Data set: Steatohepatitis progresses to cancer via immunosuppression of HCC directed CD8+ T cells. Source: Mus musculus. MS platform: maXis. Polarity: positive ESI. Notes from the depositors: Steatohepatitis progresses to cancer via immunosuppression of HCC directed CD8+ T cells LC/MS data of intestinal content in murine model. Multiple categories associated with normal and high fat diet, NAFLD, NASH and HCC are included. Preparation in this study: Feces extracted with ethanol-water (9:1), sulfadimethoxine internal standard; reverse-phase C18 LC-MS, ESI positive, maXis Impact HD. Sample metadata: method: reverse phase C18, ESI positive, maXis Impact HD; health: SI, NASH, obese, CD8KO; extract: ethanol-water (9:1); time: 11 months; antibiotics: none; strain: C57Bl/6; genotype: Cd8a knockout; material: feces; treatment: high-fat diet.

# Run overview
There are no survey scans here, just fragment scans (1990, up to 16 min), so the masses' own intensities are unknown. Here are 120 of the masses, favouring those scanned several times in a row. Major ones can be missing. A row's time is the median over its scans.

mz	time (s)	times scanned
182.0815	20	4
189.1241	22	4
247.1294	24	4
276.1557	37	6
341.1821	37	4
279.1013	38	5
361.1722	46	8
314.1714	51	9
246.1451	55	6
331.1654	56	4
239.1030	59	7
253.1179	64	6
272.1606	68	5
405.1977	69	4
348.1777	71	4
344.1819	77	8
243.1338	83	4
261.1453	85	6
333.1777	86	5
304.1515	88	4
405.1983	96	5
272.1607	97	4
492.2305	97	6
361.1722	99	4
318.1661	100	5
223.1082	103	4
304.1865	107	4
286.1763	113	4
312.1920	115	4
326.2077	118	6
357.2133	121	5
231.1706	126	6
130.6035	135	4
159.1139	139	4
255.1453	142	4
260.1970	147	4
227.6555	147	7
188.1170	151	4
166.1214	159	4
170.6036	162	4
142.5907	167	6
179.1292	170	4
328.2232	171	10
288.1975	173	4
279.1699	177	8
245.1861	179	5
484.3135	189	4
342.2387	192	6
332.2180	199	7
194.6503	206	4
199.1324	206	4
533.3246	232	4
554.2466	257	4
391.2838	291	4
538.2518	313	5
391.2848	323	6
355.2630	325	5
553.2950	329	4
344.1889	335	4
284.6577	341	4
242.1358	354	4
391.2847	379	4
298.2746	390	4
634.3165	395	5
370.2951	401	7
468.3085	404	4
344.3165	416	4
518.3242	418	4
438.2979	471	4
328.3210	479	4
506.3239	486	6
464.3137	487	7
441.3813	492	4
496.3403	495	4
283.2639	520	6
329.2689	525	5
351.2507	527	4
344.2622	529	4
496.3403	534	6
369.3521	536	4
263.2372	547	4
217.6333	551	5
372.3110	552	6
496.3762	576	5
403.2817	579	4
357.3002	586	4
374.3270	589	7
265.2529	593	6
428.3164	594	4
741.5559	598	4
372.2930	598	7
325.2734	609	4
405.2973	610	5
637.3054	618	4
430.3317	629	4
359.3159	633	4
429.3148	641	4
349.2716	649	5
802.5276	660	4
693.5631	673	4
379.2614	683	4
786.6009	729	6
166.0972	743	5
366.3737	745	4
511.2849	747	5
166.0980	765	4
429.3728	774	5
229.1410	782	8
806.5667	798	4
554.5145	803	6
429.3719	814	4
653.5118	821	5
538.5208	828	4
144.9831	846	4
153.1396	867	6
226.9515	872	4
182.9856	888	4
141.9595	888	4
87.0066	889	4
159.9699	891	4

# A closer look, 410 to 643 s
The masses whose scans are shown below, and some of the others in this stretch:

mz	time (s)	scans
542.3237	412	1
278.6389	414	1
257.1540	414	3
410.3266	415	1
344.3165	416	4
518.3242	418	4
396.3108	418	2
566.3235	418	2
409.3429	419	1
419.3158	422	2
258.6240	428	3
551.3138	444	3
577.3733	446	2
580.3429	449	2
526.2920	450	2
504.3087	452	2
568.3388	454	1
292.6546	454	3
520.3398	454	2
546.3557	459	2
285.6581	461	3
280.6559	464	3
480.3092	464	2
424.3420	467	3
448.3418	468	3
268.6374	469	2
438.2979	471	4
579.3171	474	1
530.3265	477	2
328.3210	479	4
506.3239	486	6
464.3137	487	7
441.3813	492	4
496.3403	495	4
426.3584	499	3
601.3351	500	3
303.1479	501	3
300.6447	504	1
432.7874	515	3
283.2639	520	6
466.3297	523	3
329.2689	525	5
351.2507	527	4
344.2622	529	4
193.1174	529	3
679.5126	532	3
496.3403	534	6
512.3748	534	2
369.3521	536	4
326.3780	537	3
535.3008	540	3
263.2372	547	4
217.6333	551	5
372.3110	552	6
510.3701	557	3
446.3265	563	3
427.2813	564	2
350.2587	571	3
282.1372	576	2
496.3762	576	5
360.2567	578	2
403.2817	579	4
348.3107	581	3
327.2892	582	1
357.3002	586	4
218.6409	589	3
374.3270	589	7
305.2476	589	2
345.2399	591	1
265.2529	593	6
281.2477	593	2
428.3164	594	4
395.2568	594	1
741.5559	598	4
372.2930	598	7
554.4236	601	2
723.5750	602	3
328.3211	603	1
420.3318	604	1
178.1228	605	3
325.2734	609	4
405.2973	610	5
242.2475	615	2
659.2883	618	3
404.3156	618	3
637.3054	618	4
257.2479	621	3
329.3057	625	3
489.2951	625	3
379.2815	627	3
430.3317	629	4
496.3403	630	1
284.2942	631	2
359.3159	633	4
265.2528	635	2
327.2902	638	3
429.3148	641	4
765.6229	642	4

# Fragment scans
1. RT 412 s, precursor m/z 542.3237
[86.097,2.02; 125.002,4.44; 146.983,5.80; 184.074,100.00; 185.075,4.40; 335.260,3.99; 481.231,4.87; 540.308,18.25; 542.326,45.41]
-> The ion is C28H49NO7P+. Confidence 1.00. Class: Glycerophospholipids.
Annotated peaks:
184.074 = C5H15NO4P+
542.326 = precursor

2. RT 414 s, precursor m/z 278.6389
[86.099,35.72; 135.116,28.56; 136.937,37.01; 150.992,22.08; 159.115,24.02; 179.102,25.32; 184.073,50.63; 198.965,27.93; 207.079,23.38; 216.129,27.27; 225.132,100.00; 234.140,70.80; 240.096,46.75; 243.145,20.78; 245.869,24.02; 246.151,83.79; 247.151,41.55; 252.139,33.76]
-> No formula scored well. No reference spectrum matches.

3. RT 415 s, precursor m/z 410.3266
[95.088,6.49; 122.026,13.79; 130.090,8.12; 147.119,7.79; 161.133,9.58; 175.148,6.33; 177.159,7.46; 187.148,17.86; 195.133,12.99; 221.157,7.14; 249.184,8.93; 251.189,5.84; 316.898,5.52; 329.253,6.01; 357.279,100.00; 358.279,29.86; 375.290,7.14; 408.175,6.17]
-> [M+NH4]+ of C24H40O4; a weak lead is ChenoDeoxyCholic acid, CC(CCC(=O)O)C1CCC2C3C(O)CC4CC(O)CCC4(C)C3CCC12C or something close to it. Confidence 0.56. Class: Steroids and steroid derivatives.
Annotated peaks:
161.133 = C12H17+
175.148 = C13H19+
187.148 = C14H19+
357.279 = C24H37O2+ loss of 2 H2O + NH3
375.290 = C24H39O3+ loss of H2O + NH3

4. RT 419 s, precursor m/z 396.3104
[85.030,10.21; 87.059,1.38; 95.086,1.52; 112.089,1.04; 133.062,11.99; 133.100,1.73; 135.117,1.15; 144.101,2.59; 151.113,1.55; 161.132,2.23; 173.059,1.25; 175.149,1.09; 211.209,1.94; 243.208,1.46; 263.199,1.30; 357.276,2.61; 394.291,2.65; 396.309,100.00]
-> By mass alone: 151.113 C10H15O+, 135.117 C10H15+, 95.086 C7H11+. No formula scored well. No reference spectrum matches.

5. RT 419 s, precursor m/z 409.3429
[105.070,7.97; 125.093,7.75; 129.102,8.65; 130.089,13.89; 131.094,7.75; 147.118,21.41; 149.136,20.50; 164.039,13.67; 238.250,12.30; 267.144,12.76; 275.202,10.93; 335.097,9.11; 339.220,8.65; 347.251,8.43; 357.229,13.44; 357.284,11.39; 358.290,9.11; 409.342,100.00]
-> The ion is C24H45N2O3+. This scan alone may not settle the call.

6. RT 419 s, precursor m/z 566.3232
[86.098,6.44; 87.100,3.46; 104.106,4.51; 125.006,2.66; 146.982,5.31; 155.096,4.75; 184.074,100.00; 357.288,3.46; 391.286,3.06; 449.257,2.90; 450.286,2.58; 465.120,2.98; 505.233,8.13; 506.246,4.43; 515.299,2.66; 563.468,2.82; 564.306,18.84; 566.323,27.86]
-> Candidate ion formulas, none certain: C32H44N3O6+ 0.10; C28H50NNaO7P+ 0.10. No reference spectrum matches.

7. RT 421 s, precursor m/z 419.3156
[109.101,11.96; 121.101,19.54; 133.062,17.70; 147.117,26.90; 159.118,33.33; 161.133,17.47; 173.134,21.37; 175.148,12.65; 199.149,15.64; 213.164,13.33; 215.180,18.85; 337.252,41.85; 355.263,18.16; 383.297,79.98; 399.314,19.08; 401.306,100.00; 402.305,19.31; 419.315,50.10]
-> Ion C26H43O4+, likely [M+H]+ of C26H42O4; structure open. Confidence 0.84. Class: Steroids and steroid derivatives.
Annotated peaks:
109.101 = C8H13+
121.101 = C9H13+
147.117 = C11H15+
159.118 = C12H15+
161.133 = C12H17+
173.134 = C13H17+
199.149 = C15H19+
213.164 = C16H21+
215.180 = C16H23+
355.263 = C24H35O2+
383.297 = C26H39O2+ loss of 2 H2O
401.306 = C26H41O3+ loss of H2O
419.315 = precursor

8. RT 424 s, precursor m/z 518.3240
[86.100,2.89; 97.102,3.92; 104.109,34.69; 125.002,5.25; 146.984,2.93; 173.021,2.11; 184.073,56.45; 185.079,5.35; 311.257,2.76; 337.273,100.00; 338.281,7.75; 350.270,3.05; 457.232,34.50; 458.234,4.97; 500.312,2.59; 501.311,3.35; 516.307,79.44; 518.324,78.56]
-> Ion C26H49NO7P+, likely [M+H]+ of C26H48NO7P; structure open. Confidence 0.99.
Annotated peaks:
184.073 = C5H15NO4P+
337.273 = C21H37O3+
518.324 = precursor

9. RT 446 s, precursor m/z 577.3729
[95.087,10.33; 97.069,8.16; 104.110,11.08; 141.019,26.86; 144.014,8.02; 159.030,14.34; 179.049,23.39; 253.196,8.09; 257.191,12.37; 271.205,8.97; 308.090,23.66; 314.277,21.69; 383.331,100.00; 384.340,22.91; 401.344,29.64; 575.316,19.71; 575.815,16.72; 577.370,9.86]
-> The ion is C33H53O8+. Confidence 0.92. Class: Steroids and steroid derivatives.
Annotated peaks:
141.019 = C6H5O4+
159.030 = C6H7O5+
179.049 = C13H7O+
253.196 = C19H25+
257.191 = C18H25O+
308.090 = C15H16O7+•
383.331 = C27H43O+
384.340 = C27H44O+•
401.344 = C27H45O2+
577.370 = precursor

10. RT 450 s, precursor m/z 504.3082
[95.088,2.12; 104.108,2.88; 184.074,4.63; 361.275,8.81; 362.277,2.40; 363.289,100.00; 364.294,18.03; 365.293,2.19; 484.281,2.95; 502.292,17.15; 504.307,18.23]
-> LPE 20:3, C25H46NO7P, [M+H]+; lysophosphatidylethanolamine by its class-specific fragments.
Annotated peaks:
361.275 = C23H37O3+
363.289 = C23H39O3+
504.307 = precursor

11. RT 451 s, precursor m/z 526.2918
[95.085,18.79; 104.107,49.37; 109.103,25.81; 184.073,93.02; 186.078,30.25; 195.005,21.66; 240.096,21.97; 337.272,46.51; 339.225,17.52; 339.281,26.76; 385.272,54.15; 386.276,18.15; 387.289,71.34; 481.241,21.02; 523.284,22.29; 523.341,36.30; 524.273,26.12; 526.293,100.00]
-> Comes out with scan 10, and together they fit one molecule, C25H46NO7P, as [M+H]+ there and [M+Na]+ here. Going by this scan only: Best ion formula, uncertain: C27H45NO7P+. This scan alone may not settle the call.

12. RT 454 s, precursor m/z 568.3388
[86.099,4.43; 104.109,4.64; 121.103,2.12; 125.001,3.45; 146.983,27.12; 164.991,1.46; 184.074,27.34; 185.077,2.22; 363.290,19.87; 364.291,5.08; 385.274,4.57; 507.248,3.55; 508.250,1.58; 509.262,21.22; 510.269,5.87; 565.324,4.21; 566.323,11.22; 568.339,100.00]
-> The ion is C28H52NNaO7P+. This ion alone may not settle the call. Confidence 0.93.
Annotated peaks:
121.103 = C9H13+
146.983 = C2H5NaO4P+
568.339 = precursor

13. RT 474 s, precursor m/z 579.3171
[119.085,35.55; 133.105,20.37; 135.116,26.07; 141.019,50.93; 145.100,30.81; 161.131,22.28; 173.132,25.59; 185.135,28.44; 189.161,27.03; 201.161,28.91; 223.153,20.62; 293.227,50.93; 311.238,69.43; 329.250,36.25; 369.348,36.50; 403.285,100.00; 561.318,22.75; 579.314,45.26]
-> Best ion formula, uncertain: C31H47O10+.

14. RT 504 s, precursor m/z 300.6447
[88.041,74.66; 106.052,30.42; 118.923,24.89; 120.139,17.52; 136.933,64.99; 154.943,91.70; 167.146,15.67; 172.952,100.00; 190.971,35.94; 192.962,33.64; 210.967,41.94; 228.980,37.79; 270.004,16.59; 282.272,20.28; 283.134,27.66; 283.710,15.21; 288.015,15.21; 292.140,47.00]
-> Likely inorganic or metal-containing ion. This scan alone may not settle the call. Confidence 0.78.

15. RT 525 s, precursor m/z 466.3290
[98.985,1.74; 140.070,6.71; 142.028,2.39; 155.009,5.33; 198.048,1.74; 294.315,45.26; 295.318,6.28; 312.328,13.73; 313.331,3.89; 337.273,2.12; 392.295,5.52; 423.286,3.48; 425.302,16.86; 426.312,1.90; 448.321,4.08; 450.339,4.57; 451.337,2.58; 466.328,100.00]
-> The ion is C23H49NO6P+. Confidence 1.00. Class: Glycerophospholipids.
Annotated peaks:
140.070 = C7H10NO2+
294.315 = C20H40N+
312.328 = C20H42NO+
392.295 = C20H43NO4P+ loss of C3H6O2
425.302 = C21H46O6P+ loss of C2H3N
448.321 = C23H47NO5P+ loss of H2O
466.328 = precursor

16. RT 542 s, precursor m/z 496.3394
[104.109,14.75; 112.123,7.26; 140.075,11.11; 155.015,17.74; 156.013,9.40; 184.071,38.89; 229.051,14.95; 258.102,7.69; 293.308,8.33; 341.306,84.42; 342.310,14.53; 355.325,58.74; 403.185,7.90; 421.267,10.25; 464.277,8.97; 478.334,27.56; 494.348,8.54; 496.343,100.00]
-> Best ion formula, uncertain: C24H51NO7P+.

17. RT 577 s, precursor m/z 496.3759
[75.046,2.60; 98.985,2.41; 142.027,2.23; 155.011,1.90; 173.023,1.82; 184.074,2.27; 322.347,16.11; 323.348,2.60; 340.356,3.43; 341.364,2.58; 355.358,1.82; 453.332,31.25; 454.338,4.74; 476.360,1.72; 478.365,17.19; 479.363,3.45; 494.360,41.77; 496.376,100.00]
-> The ion is C25H55NO6P+.

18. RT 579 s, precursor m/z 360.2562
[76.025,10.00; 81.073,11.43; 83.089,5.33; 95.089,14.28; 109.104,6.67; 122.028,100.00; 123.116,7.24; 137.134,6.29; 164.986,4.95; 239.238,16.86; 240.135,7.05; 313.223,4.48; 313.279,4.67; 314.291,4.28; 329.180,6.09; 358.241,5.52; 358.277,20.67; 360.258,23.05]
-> Ion C19H38NO3S+, likely [M+H]+ of C19H37NO3S; structure open. Confidence 0.76.
Annotated peaks:
122.028 = C3H8NO2S+
239.238 = C16H31O+
360.258 = precursor
Possible structures for C19H37NO3S [M+H]+ (probability):
0.39 N-palmitoyl-cysteine, CCCCCCCCCCCCCCCC(=O)NC(CS)C(=O)O
0.03 s-palmitoyl cysteine, CCCCCCCCCCCCCCCC(=O)SCC(N)C(=O)O
0.58 something else

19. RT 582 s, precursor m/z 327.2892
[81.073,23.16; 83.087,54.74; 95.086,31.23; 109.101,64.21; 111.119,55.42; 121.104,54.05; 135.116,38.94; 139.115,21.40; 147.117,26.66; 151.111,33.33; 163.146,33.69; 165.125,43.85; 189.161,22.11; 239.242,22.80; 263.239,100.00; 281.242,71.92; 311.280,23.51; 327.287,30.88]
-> The ion is C20H39O3+. Some main peaks are unassigned, so the spectrum may be mixed.

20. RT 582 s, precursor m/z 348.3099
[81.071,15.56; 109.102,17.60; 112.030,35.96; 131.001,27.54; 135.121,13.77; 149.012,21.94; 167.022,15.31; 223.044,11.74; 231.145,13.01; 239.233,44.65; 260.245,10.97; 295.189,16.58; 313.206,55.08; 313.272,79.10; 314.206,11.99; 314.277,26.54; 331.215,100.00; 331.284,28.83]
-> Best ion formula, uncertain: C19H42NO4+. Some main peaks are unassigned, so the spectrum may be mixed.

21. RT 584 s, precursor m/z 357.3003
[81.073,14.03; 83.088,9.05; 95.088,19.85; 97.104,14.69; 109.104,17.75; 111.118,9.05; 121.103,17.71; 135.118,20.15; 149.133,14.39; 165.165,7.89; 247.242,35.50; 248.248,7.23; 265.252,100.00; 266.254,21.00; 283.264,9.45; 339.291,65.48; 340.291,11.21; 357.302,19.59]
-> C21H40O4, seen as [M+H]+: MG 18:1. Class: monoacylglycerol.
Annotated peaks:
111.118 = C8H15+
135.118 = C10H15+
149.133 = C11H17+
165.165 = C12H21+
247.242 = C18H31+
265.252 = C18H33O+ loss of C3H8O3
283.264 = C18H35O2+ loss of C3H6O2
339.291 = C21H39O3+ loss of H2O
357.302 = precursor

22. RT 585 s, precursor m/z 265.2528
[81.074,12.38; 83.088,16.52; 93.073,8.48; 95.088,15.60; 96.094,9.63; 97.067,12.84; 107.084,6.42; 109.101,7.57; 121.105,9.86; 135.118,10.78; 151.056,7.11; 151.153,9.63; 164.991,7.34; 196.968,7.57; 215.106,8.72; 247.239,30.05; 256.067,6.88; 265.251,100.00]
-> By mass alone: 109.101 C8H13+. No formula scored well. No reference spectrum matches.

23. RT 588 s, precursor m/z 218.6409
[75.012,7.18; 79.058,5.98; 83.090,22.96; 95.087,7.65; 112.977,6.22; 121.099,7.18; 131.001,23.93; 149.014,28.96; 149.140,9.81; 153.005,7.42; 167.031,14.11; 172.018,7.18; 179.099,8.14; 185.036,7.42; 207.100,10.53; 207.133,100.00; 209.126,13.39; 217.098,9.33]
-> No formula scored well. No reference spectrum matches.

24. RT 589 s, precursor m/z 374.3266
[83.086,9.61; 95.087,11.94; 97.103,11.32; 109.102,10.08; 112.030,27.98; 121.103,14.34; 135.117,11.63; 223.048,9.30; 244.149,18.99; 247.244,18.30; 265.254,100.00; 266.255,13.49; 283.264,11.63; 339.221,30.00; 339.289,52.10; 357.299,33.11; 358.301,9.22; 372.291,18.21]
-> Elutes with scan 21, and the two masses fit one molecule, C21H40O4, as [M+H]+ there and [M+NH4]+ here. That would make the ion C21H44NO4+.
Annotated peaks:
83.086 = C6H11+
95.087 = C7H11+
109.102 = C8H13+
121.103 = C9H13+
135.117 = C10H15+
247.244 = C18H31+
265.254 = C18H33O+
283.264 = C18H35O2+ loss of C3H9NO2
339.289 = C21H39O3+ loss of H2O + NH3

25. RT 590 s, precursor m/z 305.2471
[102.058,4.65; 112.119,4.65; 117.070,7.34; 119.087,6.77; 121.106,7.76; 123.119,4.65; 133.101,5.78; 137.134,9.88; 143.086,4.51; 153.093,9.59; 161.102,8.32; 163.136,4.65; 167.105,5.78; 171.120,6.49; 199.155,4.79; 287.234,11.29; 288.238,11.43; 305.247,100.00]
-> The ion is C20H33O2+.

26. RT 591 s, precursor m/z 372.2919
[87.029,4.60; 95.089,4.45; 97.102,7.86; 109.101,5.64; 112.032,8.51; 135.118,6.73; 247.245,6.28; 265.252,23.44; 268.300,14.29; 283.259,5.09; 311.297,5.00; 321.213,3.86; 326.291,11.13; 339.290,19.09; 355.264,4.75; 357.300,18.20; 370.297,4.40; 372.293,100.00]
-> Best ion formula, uncertain: C21H42NO2S+. This scan alone may not settle the call.

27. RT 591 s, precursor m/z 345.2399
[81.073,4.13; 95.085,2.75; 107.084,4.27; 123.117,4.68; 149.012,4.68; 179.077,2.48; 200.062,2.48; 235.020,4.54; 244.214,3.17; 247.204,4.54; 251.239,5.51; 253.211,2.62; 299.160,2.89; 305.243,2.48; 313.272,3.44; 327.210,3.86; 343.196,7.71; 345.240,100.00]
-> The ion is C20H34NaO3+. This ion alone may not settle the call.

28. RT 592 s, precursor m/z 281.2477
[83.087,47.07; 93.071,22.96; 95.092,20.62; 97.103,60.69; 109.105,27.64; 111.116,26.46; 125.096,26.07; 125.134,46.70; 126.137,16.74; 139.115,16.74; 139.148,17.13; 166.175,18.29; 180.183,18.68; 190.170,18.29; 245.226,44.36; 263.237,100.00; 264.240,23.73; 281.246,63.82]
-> Mass differences fit 2 H2O to 245.226. By mass alone: 93.071 C7H9+, 83.087 C6H11+. No formula scored well. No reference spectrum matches.

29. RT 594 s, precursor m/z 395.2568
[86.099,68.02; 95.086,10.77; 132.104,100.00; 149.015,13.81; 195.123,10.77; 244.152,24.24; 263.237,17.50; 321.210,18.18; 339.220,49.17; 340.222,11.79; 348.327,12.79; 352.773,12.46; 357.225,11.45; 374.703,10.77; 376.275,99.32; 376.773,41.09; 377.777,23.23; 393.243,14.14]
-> By mass alone: 95.086 C7H11+. No formula scored well. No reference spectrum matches.

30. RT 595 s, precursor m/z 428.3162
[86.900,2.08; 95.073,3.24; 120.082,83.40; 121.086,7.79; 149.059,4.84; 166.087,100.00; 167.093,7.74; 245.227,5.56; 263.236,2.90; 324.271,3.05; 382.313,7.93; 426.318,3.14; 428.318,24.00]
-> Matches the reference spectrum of FA 18:2 amide of phenylalanine: C27H41NO3, ion [M+H]+. The chain is known only by its carbons and double bonds. Class: N-acyl amide.
Annotated peaks:
120.082 = C8H10N+
166.087 = C9H12NO2+
245.227 = C18H29+
382.313 = C26H40NO+ loss of CH2O2
428.318 = precursor

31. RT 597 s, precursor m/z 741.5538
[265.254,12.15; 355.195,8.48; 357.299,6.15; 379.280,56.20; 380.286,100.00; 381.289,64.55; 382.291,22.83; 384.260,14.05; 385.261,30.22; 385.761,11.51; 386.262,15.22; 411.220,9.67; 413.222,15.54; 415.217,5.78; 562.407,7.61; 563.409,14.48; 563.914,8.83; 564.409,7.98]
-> Best ion formula, uncertain: C41H78N2O7P+. This ion alone may not settle the call. Confidence 0.69.
Annotated peaks:
265.254 = C18H33O+
381.289 = C18H42N2O4P+
413.222 = C20H34N2O5P+

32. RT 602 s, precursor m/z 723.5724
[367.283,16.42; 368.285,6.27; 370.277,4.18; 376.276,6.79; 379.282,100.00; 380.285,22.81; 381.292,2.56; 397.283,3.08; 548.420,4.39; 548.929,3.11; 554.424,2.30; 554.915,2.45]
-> Candidate ion formulas, none certain: C38H79N2O10+ 0.21. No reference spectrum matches.

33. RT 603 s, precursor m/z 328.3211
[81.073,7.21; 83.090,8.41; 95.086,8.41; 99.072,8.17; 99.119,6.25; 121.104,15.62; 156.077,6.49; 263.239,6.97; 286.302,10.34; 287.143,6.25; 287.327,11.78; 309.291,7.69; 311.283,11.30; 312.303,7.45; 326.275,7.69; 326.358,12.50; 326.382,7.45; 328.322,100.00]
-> The ion is C20H42NO2+.

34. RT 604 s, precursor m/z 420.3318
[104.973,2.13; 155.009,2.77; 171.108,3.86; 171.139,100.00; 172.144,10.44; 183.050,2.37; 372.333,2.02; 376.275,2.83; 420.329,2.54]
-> [M+NH4]+ of C22H42O6; probably Triethylene glycol bis(2-ethylhexanoate), CCCCC(CC)C(=O)OCCOCCOCCOC(=O)C(CC)CCCC or a near isomer. This scan alone may not settle the call. Confidence 0.70.
Annotated peaks:
171.139 = C10H19O2+
Possible structures for C22H42O6 [M+NH4]+ (probability):
0.33 Triethylene glycol bis(2-ethylhexanoate), CCCCC(CC)C(=O)OCCOCCOCCOC(=O)C(CC)CCCC
0.67 something else

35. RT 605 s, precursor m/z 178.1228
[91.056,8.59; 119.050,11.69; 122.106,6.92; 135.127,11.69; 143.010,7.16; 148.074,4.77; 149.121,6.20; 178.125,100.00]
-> Ion C11H16NO+, likely [M+H]+ of C11H15NO; structure open.

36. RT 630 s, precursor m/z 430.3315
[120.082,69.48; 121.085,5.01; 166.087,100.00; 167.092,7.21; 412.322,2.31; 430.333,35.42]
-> Ion C27H44NO3+, likely [M+H]+ of C27H43NO3; structure open. Confidence 0.99. Class: Carboxylic acids and derivatives.
Annotated peaks:
120.082 = C8H10N+
166.087 = C9H12NO2+
430.333 = precursor

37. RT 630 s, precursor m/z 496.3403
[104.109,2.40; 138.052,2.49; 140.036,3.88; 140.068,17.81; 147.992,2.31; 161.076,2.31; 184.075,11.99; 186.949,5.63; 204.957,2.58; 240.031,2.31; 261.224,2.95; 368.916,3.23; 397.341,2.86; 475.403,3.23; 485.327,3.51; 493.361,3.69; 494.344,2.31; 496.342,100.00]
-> Best ion formula, uncertain: C24H51NO7P+.

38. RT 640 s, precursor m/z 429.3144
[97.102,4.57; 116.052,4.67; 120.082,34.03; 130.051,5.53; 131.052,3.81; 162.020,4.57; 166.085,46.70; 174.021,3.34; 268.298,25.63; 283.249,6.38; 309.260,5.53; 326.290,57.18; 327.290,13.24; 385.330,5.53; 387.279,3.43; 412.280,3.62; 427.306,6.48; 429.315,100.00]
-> By mass alone: 130.051 C5H8NO3+, 120.082 C8H10N+, 97.102 C7H13+. No formula scored well. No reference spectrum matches.

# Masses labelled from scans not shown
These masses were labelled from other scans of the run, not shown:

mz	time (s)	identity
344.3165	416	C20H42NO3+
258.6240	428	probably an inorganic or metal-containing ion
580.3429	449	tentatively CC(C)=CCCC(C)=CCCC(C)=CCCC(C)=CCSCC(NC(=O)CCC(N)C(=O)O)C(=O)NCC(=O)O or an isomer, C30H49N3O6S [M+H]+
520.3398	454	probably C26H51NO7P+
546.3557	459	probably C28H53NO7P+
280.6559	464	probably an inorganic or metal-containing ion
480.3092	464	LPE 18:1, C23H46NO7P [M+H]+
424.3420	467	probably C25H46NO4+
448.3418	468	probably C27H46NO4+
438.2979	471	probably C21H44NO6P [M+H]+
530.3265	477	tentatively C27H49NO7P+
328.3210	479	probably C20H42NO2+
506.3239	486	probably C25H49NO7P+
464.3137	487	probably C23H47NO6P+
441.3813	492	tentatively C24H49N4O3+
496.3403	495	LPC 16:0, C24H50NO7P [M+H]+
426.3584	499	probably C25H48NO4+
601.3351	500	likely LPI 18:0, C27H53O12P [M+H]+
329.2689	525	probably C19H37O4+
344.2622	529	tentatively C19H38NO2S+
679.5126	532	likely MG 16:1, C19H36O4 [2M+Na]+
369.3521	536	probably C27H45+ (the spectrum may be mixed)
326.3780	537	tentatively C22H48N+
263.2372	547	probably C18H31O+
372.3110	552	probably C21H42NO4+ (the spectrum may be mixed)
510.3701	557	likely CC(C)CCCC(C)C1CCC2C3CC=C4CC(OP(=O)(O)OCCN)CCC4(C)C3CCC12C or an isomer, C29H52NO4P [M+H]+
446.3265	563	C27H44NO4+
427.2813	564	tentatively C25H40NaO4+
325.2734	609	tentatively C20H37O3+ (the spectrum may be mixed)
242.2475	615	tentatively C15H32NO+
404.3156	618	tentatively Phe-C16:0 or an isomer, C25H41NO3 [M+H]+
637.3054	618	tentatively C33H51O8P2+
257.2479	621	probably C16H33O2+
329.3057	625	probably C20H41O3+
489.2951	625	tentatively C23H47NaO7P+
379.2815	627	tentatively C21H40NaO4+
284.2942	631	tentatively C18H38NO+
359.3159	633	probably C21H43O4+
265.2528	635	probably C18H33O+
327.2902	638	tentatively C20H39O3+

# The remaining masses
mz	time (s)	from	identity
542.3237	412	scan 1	C28H49NO7P+
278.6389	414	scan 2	not assigned
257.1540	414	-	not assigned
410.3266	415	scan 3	tentatively ChenoDeoxyCholic acid or an isomer, C24H40O4 [M+NH4]+
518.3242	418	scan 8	probably C26H48NO7P [M+H]+
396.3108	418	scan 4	not assigned
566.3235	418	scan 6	not assigned
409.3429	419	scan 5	probably C24H45N2O3+
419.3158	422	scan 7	probably C26H42O4 [M+H]+
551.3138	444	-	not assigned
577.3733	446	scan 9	C33H53O8+
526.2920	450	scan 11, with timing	tentatively C27H45NO7P+, though it may just be [M+Na]+ of the molecule that gives 504.3087 (LPE 20:3)
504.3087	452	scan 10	LPE 20:3, C25H46NO7P [M+H]+
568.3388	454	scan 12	probably C28H52NNaO7P+
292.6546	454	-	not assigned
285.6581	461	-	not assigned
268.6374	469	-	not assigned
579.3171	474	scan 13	tentatively C31H47O10+
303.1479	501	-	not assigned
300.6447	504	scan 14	probably an inorganic or metal-containing ion
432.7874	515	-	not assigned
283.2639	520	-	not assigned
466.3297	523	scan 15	C23H49NO6P+
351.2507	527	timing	probably [M+Na]+ of the molecule that gives 679.5126 (likely MG 16:1)
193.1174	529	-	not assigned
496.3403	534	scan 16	tentatively C24H51NO7P+
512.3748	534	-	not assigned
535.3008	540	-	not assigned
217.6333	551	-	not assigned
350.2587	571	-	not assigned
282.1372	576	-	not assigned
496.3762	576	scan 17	probably C25H55NO6P+
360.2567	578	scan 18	probably C19H37NO3S [M+H]+
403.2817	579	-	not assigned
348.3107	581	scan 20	tentatively C19H42NO4+ (the spectrum may be mixed)
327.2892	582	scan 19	probably C20H39O3+ (the spectrum may be mixed)
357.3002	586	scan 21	putatively MG 18:1, C21H40O4 [M+H]+
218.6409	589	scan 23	not assigned
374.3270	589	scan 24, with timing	probably [M+NH4]+ of the molecule that gives 357.3002 (putatively MG 18:1)
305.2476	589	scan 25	probably C20H33O2+
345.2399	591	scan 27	probably C20H34NaO3+
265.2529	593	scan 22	not assigned
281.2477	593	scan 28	not assigned
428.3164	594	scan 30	putatively FA 18:2 amide of phenylalanine, C27H41NO3 [M+H]+
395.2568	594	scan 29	not assigned
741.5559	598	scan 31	tentatively C41H78N2O7P+
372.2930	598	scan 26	tentatively C21H42NO2S+
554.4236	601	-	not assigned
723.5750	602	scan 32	not assigned
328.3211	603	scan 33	probably C20H42NO2+
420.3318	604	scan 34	likely Triethylene glycol bis(2-ethylhexanoate) or an isomer, C22H42O6 [M+NH4]+, usually a lab contaminant
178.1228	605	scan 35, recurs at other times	probably C11H15NO [M+H]+ (perhaps background, or a peak's tail)
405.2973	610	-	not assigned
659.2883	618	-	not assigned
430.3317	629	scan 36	probably C27H43NO3 [M+H]+
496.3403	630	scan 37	tentatively C24H51NO7P+
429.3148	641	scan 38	not assigned
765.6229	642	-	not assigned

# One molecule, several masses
- At 532 s, 2 masses probably come from one molecule, likely MG 16:1 (C19H36O4): 679.5126 [2M+Na]+ and 351.2507 [M+Na]+.
- At 586 s, 2 masses probably come from one molecule, putatively MG 18:1 (C21H40O4): 357.3002 [M+H]+ and 374.3270 [M+NH4]+.